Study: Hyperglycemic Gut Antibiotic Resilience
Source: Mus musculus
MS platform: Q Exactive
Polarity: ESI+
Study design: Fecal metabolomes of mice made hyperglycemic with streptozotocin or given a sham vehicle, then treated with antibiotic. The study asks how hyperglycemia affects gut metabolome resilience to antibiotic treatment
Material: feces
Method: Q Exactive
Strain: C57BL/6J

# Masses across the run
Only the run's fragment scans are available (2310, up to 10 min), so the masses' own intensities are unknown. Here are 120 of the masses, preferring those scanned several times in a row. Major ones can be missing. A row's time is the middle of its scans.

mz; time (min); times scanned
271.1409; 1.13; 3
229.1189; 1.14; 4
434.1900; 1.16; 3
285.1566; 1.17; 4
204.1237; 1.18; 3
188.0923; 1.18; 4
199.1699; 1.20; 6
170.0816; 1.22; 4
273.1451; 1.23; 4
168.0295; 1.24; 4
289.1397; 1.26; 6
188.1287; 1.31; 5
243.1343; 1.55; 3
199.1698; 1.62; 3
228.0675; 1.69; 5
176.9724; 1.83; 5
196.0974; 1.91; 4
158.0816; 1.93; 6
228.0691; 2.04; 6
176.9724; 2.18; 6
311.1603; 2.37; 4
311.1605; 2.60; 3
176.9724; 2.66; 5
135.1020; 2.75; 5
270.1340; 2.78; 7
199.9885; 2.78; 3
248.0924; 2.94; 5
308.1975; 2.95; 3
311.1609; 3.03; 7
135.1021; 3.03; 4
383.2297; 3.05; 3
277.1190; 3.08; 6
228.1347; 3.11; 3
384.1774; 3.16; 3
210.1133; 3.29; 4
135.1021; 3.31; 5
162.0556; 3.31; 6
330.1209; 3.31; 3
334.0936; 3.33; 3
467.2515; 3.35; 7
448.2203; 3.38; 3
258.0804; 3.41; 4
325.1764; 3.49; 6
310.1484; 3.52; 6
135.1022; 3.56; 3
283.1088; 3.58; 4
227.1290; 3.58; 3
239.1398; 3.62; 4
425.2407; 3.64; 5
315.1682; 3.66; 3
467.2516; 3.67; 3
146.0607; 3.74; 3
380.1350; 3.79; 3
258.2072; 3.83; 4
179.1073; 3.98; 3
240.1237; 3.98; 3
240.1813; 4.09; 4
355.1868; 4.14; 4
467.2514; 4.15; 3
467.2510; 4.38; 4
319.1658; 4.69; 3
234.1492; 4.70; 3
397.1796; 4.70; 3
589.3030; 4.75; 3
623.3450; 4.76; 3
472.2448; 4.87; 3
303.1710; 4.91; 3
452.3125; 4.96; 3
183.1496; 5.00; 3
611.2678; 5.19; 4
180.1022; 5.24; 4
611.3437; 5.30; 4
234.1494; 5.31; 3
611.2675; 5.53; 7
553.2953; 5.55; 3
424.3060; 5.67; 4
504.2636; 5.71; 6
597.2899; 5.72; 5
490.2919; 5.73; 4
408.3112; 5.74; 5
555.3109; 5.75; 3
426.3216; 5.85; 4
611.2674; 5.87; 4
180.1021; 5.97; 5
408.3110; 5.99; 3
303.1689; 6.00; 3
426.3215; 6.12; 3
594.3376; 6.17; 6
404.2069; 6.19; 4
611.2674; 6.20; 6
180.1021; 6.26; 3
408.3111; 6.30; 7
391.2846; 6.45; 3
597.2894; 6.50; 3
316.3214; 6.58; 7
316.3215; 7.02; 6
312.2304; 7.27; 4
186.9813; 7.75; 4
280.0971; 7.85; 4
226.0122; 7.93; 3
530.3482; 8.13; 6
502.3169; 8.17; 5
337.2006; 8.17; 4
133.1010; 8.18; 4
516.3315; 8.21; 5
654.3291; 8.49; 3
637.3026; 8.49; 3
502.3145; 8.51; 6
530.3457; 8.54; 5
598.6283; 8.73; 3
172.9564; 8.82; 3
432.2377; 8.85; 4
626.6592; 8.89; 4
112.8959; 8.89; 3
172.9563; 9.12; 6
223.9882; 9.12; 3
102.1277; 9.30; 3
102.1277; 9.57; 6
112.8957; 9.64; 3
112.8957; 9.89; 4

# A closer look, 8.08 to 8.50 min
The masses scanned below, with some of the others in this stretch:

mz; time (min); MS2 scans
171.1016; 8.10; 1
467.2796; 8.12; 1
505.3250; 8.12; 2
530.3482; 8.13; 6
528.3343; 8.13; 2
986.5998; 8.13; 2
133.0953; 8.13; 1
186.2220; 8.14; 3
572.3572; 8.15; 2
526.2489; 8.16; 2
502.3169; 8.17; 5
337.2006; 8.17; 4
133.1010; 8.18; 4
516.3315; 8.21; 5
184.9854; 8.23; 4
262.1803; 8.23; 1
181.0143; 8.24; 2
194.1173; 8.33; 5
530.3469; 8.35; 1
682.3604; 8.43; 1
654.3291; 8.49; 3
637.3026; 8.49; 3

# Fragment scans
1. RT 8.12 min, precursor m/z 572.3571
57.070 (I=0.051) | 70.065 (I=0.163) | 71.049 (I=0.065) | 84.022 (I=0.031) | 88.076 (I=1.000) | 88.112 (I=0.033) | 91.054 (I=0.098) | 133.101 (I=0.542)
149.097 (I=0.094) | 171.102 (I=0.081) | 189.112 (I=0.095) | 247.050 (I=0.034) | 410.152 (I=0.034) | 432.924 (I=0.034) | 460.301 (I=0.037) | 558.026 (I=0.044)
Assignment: By mass alone: 171.102 C9H15O3+, 149.097 C10H13O+, 133.101 C10H13+, 91.054 C7H7+, 88.076 C4H10NO+, 71.049 C4H7O+, 70.065 C4H8N+, 57.070 C4H9+. Possible markers: 70.065 (proline immonium). Formula candidates: C33H50NO7+, score 0.12.

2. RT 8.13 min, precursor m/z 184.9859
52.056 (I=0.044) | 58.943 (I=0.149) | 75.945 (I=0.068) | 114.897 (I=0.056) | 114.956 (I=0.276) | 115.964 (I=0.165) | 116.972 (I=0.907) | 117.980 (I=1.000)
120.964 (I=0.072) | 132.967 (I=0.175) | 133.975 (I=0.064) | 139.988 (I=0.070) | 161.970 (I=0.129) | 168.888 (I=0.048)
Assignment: Reads as inorganic or metal-containing ion. Estimated probability 0.80.

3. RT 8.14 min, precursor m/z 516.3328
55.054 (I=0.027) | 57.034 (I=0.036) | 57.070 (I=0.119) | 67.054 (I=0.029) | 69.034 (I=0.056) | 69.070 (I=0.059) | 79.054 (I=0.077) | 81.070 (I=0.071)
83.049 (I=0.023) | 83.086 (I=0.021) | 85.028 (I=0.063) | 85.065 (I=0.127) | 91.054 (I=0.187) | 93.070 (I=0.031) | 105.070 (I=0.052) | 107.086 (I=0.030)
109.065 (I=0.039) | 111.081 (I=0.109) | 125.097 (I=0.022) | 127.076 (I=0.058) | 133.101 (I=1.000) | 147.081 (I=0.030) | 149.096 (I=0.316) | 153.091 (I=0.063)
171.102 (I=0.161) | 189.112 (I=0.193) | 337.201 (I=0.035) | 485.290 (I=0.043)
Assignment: Ion C30H46NO6+, likely [M+NH4]+ of C30H42O6; structure open. Estimated probability 0.75.
Fragment ions:
- 485.290: C29H41O6+ (CH5N lost)
- 189.112: C9H17O4+
- 171.102: C9H15O3+
- 153.091: C9H13O2+
- 149.096: C10H13O+
- 133.101: C10H13+
- 127.076: C7H11O2+
- 111.081: C7H11O+
- 105.070: C8H9+
- 91.054: C7H7+
- 85.065: C5H9O+
- 85.028: C4H5O2+
- 81.070: C6H9+
- 79.054: C6H7+
- 69.070: C5H9+
- 69.034: C4H5O+
- 57.070: C4H9+

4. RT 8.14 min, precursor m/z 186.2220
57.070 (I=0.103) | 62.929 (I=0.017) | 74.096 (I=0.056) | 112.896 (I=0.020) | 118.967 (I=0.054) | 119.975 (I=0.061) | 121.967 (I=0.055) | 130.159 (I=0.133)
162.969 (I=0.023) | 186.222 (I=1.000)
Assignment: Ion formula C12H28N+; adduct and structure open. This scan alone may not settle the call. Estimated probability 0.98.
Fragment ions:
- 186.222: C12H28N+ (precursor)
- 130.159: C8H20N+ (C4H8 lost)
- 74.096: C4H12N+
- 57.070: C4H9+

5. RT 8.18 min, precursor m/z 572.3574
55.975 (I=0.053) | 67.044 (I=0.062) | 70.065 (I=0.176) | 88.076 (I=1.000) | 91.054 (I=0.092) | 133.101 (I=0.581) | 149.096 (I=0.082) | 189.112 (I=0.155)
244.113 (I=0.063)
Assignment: By mass alone: 149.096 C10H13O+, 133.101 C10H13+, 91.054 C7H7+, 88.076 C4H10NO+, 70.065 C4H8N+. Possible markers: 70.065 (proline immonium). Formula candidates: C26H55NO10P+, score 0.43; C33H50NO7+, score 0.23; C31H51NNaO7+, score 0.21.

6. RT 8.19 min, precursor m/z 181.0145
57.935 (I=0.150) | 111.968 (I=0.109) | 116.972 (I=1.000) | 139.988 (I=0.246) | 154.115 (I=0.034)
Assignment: Reads as inorganic or metal-containing ion. Estimated probability 0.80.

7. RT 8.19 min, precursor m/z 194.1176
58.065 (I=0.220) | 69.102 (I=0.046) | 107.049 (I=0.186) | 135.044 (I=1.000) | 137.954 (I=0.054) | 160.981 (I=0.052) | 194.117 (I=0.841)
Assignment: [M]+ of C11H16NO2; best candidate, uncertain: (4-carboxyphenyl)methyl-trimethylazanium, C[N+](C)(C)Cc1ccc(C(=O)O)cc1. Estimated probability 0.57.
Chance of each structure for C11H16NO2 [M]+:
- (4-carboxyphenyl)methyl-trimethylazanium, C[N+](C)(C)Cc1ccc(C(=O)O)cc1: 0.57
- (3-carboxyphenyl)methyl-trimethylazanium, C[N+](C)(C)Cc1cccc(C(=O)O)c1: 0.06
- not listed: 0.37
Fragment ions:
- 194.117: C11H16NO2+ (precursor)
- 135.044: C8H7O2+ (C3H9N lost)
- 107.049: C7H7O+ (C4H9NO lost)
- 58.065: C3H8N+

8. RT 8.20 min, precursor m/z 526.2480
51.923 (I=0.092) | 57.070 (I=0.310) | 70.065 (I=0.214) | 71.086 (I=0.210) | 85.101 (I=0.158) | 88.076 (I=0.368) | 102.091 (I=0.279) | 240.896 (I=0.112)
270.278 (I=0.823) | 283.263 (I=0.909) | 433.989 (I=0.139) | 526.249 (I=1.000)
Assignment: By mass alone: 88.076 C4H10NO+, 85.101 C6H13+, 71.086 C5H11+, 70.065 C4H8N+, 57.070 C4H9+. Possible markers: 70.065 (proline immonium). Formula candidates: C22H40NO13+, score 0.37; C26H40NO8S+, score 0.30.

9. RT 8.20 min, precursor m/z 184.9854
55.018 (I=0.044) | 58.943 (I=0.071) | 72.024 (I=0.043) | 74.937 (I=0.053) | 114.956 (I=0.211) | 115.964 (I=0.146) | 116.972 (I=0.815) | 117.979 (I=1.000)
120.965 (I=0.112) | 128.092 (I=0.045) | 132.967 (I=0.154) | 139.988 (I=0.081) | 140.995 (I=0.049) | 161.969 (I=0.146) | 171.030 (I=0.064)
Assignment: Reads as inorganic or metal-containing ion. Estimated probability 0.80.

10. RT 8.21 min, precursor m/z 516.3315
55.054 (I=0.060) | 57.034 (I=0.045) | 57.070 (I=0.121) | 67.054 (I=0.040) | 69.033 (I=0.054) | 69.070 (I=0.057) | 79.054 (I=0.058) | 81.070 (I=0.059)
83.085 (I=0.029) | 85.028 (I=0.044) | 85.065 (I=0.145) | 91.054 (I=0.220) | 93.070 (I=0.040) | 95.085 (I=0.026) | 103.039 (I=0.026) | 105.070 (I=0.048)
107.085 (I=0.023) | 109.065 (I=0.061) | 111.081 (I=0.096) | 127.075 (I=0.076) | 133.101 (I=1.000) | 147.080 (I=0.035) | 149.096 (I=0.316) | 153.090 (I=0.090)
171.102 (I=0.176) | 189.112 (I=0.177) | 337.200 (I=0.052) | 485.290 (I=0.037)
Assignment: Ion C30H46NO6+, likely [M+NH4]+ of C30H42O6; structure open. Estimated probability 0.75.
Fragment ions:
- 337.200: C19H29O5+
- 189.112: C9H17O4+
- 171.102: C9H15O3+
- 153.090: C9H13O2+
- 149.096: C10H13O+
- 133.101: C10H13+
- 127.075: C7H11O2+
- 111.081: C7H11O+
- 109.065: C7H9O+
- 105.070: C8H9+
- 91.054: C7H7+
- 85.065: C5H9O+
- 85.028: C4H5O2+
- 81.070: C6H9+
- 79.054: C6H7+
- 69.070: C5H9+
- 69.033: C4H5O+
- 67.054: C5H7+
- 57.070: C4H9+
- 57.034: C3H5O+
- 55.054: C4H7+

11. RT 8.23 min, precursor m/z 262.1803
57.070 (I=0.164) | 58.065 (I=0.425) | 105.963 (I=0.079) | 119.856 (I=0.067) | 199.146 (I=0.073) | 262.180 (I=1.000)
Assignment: Ion formula C16H24NO2+; adduct and structure open. Estimated probability 0.99.
Fragment ions:
- 262.180: C16H24NO2+ (precursor)
- 58.065: C3H8N+
- 57.070: C4H9+

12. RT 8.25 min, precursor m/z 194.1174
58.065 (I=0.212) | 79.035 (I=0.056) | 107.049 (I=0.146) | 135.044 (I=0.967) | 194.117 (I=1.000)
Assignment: [M]+ of C11H16NO2; best candidate, uncertain: (4-carboxyphenyl)methyl-trimethylazanium, C[N+](C)(C)Cc1ccc(C(=O)O)cc1. Estimated probability 0.58.
Chance of each structure for C11H16NO2 [M]+:
- (4-carboxyphenyl)methyl-trimethylazanium, C[N+](C)(C)Cc1ccc(C(=O)O)cc1: 0.58
- (3-carboxyphenyl)methyl-trimethylazanium, C[N+](C)(C)Cc1cccc(C(=O)O)c1: 0.06
- not listed: 0.36
Fragment ions:
- 194.117: C11H16NO2+ (precursor)
- 135.044: C8H7O2+ (C3H9N lost)
- 107.049: C7H7O+ (C4H9NO lost)
- 58.065: C3H8N+

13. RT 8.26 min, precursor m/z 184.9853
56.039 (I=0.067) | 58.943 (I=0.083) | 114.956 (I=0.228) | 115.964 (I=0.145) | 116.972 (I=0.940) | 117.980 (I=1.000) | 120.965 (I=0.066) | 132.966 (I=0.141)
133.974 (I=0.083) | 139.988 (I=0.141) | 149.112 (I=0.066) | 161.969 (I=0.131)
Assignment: Reads as inorganic or metal-containing ion. Estimated probability 0.80.

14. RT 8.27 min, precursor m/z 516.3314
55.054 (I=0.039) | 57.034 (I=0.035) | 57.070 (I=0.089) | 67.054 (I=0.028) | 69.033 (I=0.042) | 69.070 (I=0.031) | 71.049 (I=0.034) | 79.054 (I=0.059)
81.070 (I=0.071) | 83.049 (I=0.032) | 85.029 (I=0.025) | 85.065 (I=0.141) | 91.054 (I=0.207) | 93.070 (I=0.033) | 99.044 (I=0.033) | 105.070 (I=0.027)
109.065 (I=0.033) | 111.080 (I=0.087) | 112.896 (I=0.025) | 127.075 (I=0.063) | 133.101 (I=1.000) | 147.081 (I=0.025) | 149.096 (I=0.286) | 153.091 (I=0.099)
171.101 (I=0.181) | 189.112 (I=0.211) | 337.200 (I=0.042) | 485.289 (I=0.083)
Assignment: Ion C30H46NO6+, likely [M+NH4]+ of C30H42O6; structure open. Estimated probability 0.75.
Fragment ions:
- 485.289: C29H41O6+ (CH5N lost)
- 337.200: C19H29O5+
- 189.112: C9H17O4+
- 171.101: C9H15O3+
- 153.091: C9H13O2+
- 149.096: C10H13O+
- 133.101: C10H13+
- 127.075: C7H11O2+
- 111.080: C7H11O+
- 91.054: C7H7+
- 85.065: C5H9O+
- 81.070: C6H9+
- 79.054: C6H7+
- 69.033: C4H5O+
- 57.070: C4H9+

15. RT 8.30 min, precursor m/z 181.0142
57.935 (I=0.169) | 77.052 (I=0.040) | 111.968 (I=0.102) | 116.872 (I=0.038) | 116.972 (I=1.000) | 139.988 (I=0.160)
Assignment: Reads as inorganic or metal-containing ion. Estimated probability 0.80.

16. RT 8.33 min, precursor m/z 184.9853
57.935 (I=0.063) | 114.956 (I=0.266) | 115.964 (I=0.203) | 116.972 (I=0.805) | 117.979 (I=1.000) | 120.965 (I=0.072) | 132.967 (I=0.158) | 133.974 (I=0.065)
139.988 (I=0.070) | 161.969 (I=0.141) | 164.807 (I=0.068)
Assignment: Reads as inorganic or metal-containing ion. Estimated probability 0.80.

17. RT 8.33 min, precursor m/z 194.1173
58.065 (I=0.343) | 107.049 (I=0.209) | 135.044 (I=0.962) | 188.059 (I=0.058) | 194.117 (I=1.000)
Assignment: [M]+ of C11H16NO2; best candidate, uncertain: (4-carboxyphenyl)methyl-trimethylazanium, C[N+](C)(C)Cc1ccc(C(=O)O)cc1. Estimated probability 0.58.
Chance of each structure for C11H16NO2 [M]+:
- (4-carboxyphenyl)methyl-trimethylazanium, C[N+](C)(C)Cc1ccc(C(=O)O)cc1: 0.58
- (3-carboxyphenyl)methyl-trimethylazanium, C[N+](C)(C)Cc1cccc(C(=O)O)c1: 0.06
- not listed: 0.36
Fragment ions:
- 194.117: C11H16NO2+ (precursor)
- 135.044: C8H7O2+ (C3H9N lost)
- 107.049: C7H7O+ (C4H9NO lost)
- 58.065: C3H8N+

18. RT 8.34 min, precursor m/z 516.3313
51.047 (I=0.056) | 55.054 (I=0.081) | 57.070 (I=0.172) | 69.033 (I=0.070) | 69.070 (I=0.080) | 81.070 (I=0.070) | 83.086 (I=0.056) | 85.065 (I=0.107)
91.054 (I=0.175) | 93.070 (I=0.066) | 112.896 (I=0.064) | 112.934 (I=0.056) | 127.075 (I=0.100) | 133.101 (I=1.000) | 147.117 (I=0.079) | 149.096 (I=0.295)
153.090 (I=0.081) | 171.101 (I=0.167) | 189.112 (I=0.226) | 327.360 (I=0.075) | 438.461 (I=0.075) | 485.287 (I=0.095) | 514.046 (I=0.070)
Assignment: Ion C30H46NO6+, likely [M+NH4]+ of C30H42O6; structure open. Estimated probability 0.73.
Fragment ions:
- 189.112: C9H17O4+
- 171.101: C9H15O3+
- 153.090: C9H13O2+
- 149.096: C10H13O+
- 147.117: C11H15+
- 133.101: C10H13+
- 127.075: C7H11O2+
- 93.070: C7H9+
- 91.054: C7H7+
- 85.065: C5H9O+
- 83.086: C6H11+
- 81.070: C6H9+
- 69.070: C5H9+
- 69.033: C4H5O+
- 57.070: C4H9+
- 55.054: C4H7+

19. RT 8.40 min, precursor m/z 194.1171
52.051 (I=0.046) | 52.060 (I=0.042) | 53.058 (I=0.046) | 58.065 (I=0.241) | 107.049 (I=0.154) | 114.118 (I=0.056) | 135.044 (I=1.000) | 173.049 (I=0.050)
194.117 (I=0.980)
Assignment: [M]+ of C11H16NO2; best candidate, uncertain: (4-carboxyphenyl)methyl-trimethylazanium, C[N+](C)(C)Cc1ccc(C(=O)O)cc1. Estimated probability 0.57.
Chance of each structure for C11H16NO2 [M]+:
- (4-carboxyphenyl)methyl-trimethylazanium, C[N+](C)(C)Cc1ccc(C(=O)O)cc1: 0.57
- (3-carboxyphenyl)methyl-trimethylazanium, C[N+](C)(C)Cc1cccc(C(=O)O)c1: 0.06
- not listed: 0.37
Fragment ions:
- 194.117: C11H16NO2+ (precursor)
- 135.044: C8H7O2+ (C3H9N lost)
- 107.049: C7H7O+ (C4H9NO lost)
- 58.065: C3H8N+

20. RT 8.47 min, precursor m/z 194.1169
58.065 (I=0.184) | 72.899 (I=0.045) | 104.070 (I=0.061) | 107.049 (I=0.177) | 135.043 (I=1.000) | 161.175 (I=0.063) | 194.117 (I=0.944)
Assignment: [M]+ of C11H16NO2; best candidate, uncertain: (4-carboxyphenyl)methyl-trimethylazanium, C[N+](C)(C)Cc1ccc(C(=O)O)cc1. Estimated probability 0.57.
Chance of each structure for C11H16NO2 [M]+:
- (4-carboxyphenyl)methyl-trimethylazanium, C[N+](C)(C)Cc1ccc(C(=O)O)cc1: 0.57
- (3-carboxyphenyl)methyl-trimethylazanium, C[N+](C)(C)Cc1cccc(C(=O)O)c1: 0.06
- not listed: 0.37
Fragment ions:
- 194.117: C11H16NO2+ (precursor)
- 135.043: C8H7O2+ (C3H9N lost)
- 107.049: C7H7O+ (C4H9NO lost)
- 104.070: C4H10NO2+ (C7H6 lost)
- 58.065: C3H8N+

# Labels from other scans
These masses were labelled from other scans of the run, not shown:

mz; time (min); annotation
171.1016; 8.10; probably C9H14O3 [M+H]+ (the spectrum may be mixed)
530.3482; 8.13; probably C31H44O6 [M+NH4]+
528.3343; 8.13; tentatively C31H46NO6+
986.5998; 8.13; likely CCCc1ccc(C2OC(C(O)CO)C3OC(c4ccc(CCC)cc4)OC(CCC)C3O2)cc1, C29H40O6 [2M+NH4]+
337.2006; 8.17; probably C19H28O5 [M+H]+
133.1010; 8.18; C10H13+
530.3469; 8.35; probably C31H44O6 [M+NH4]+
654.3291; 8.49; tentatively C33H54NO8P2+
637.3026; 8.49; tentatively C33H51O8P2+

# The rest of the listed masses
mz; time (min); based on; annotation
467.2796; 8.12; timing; probably [M+H-H2O]+ of the molecule that gives 986.5998 (C29H40O6)
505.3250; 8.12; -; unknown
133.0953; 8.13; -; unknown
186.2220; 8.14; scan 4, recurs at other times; probably C12H28N+ (perhaps background, or a peak's tail)
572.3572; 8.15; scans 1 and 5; unknown
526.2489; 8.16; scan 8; unknown
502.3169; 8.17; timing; probably [M+NH4]+ of the molecule that gives 986.5998 (C29H40O6)
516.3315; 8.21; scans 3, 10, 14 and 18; probably C30H42O6 [M+NH4]+
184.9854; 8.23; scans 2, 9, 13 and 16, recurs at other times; probably an inorganic or metal-containing ion (perhaps background, or a peak's tail)
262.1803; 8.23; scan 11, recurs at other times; C16H24NO2+ (perhaps background, or a peak's tail)
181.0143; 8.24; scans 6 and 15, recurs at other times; probably an inorganic or metal-containing ion (perhaps background, or a peak's tail)
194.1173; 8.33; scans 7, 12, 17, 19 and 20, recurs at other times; tentatively (4-carboxyphenyl)methyl-trimethylazanium, C11H16NO2 [M]+, usually a lab contaminant (perhaps background, or a peak's tail)
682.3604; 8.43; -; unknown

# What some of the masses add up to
- At 8.13 min, 3 masses probably come from one molecule, likely CCCc1ccc(C2OC(C(O)CO)C3OC(c4ccc(CCC)cc4)OC(CCC)C3O2)cc1 (C29H40O6): 986.5998 [2M+NH4]+, 502.3169 [M+NH4]+ and 467.2796 [M+H-H2O]+.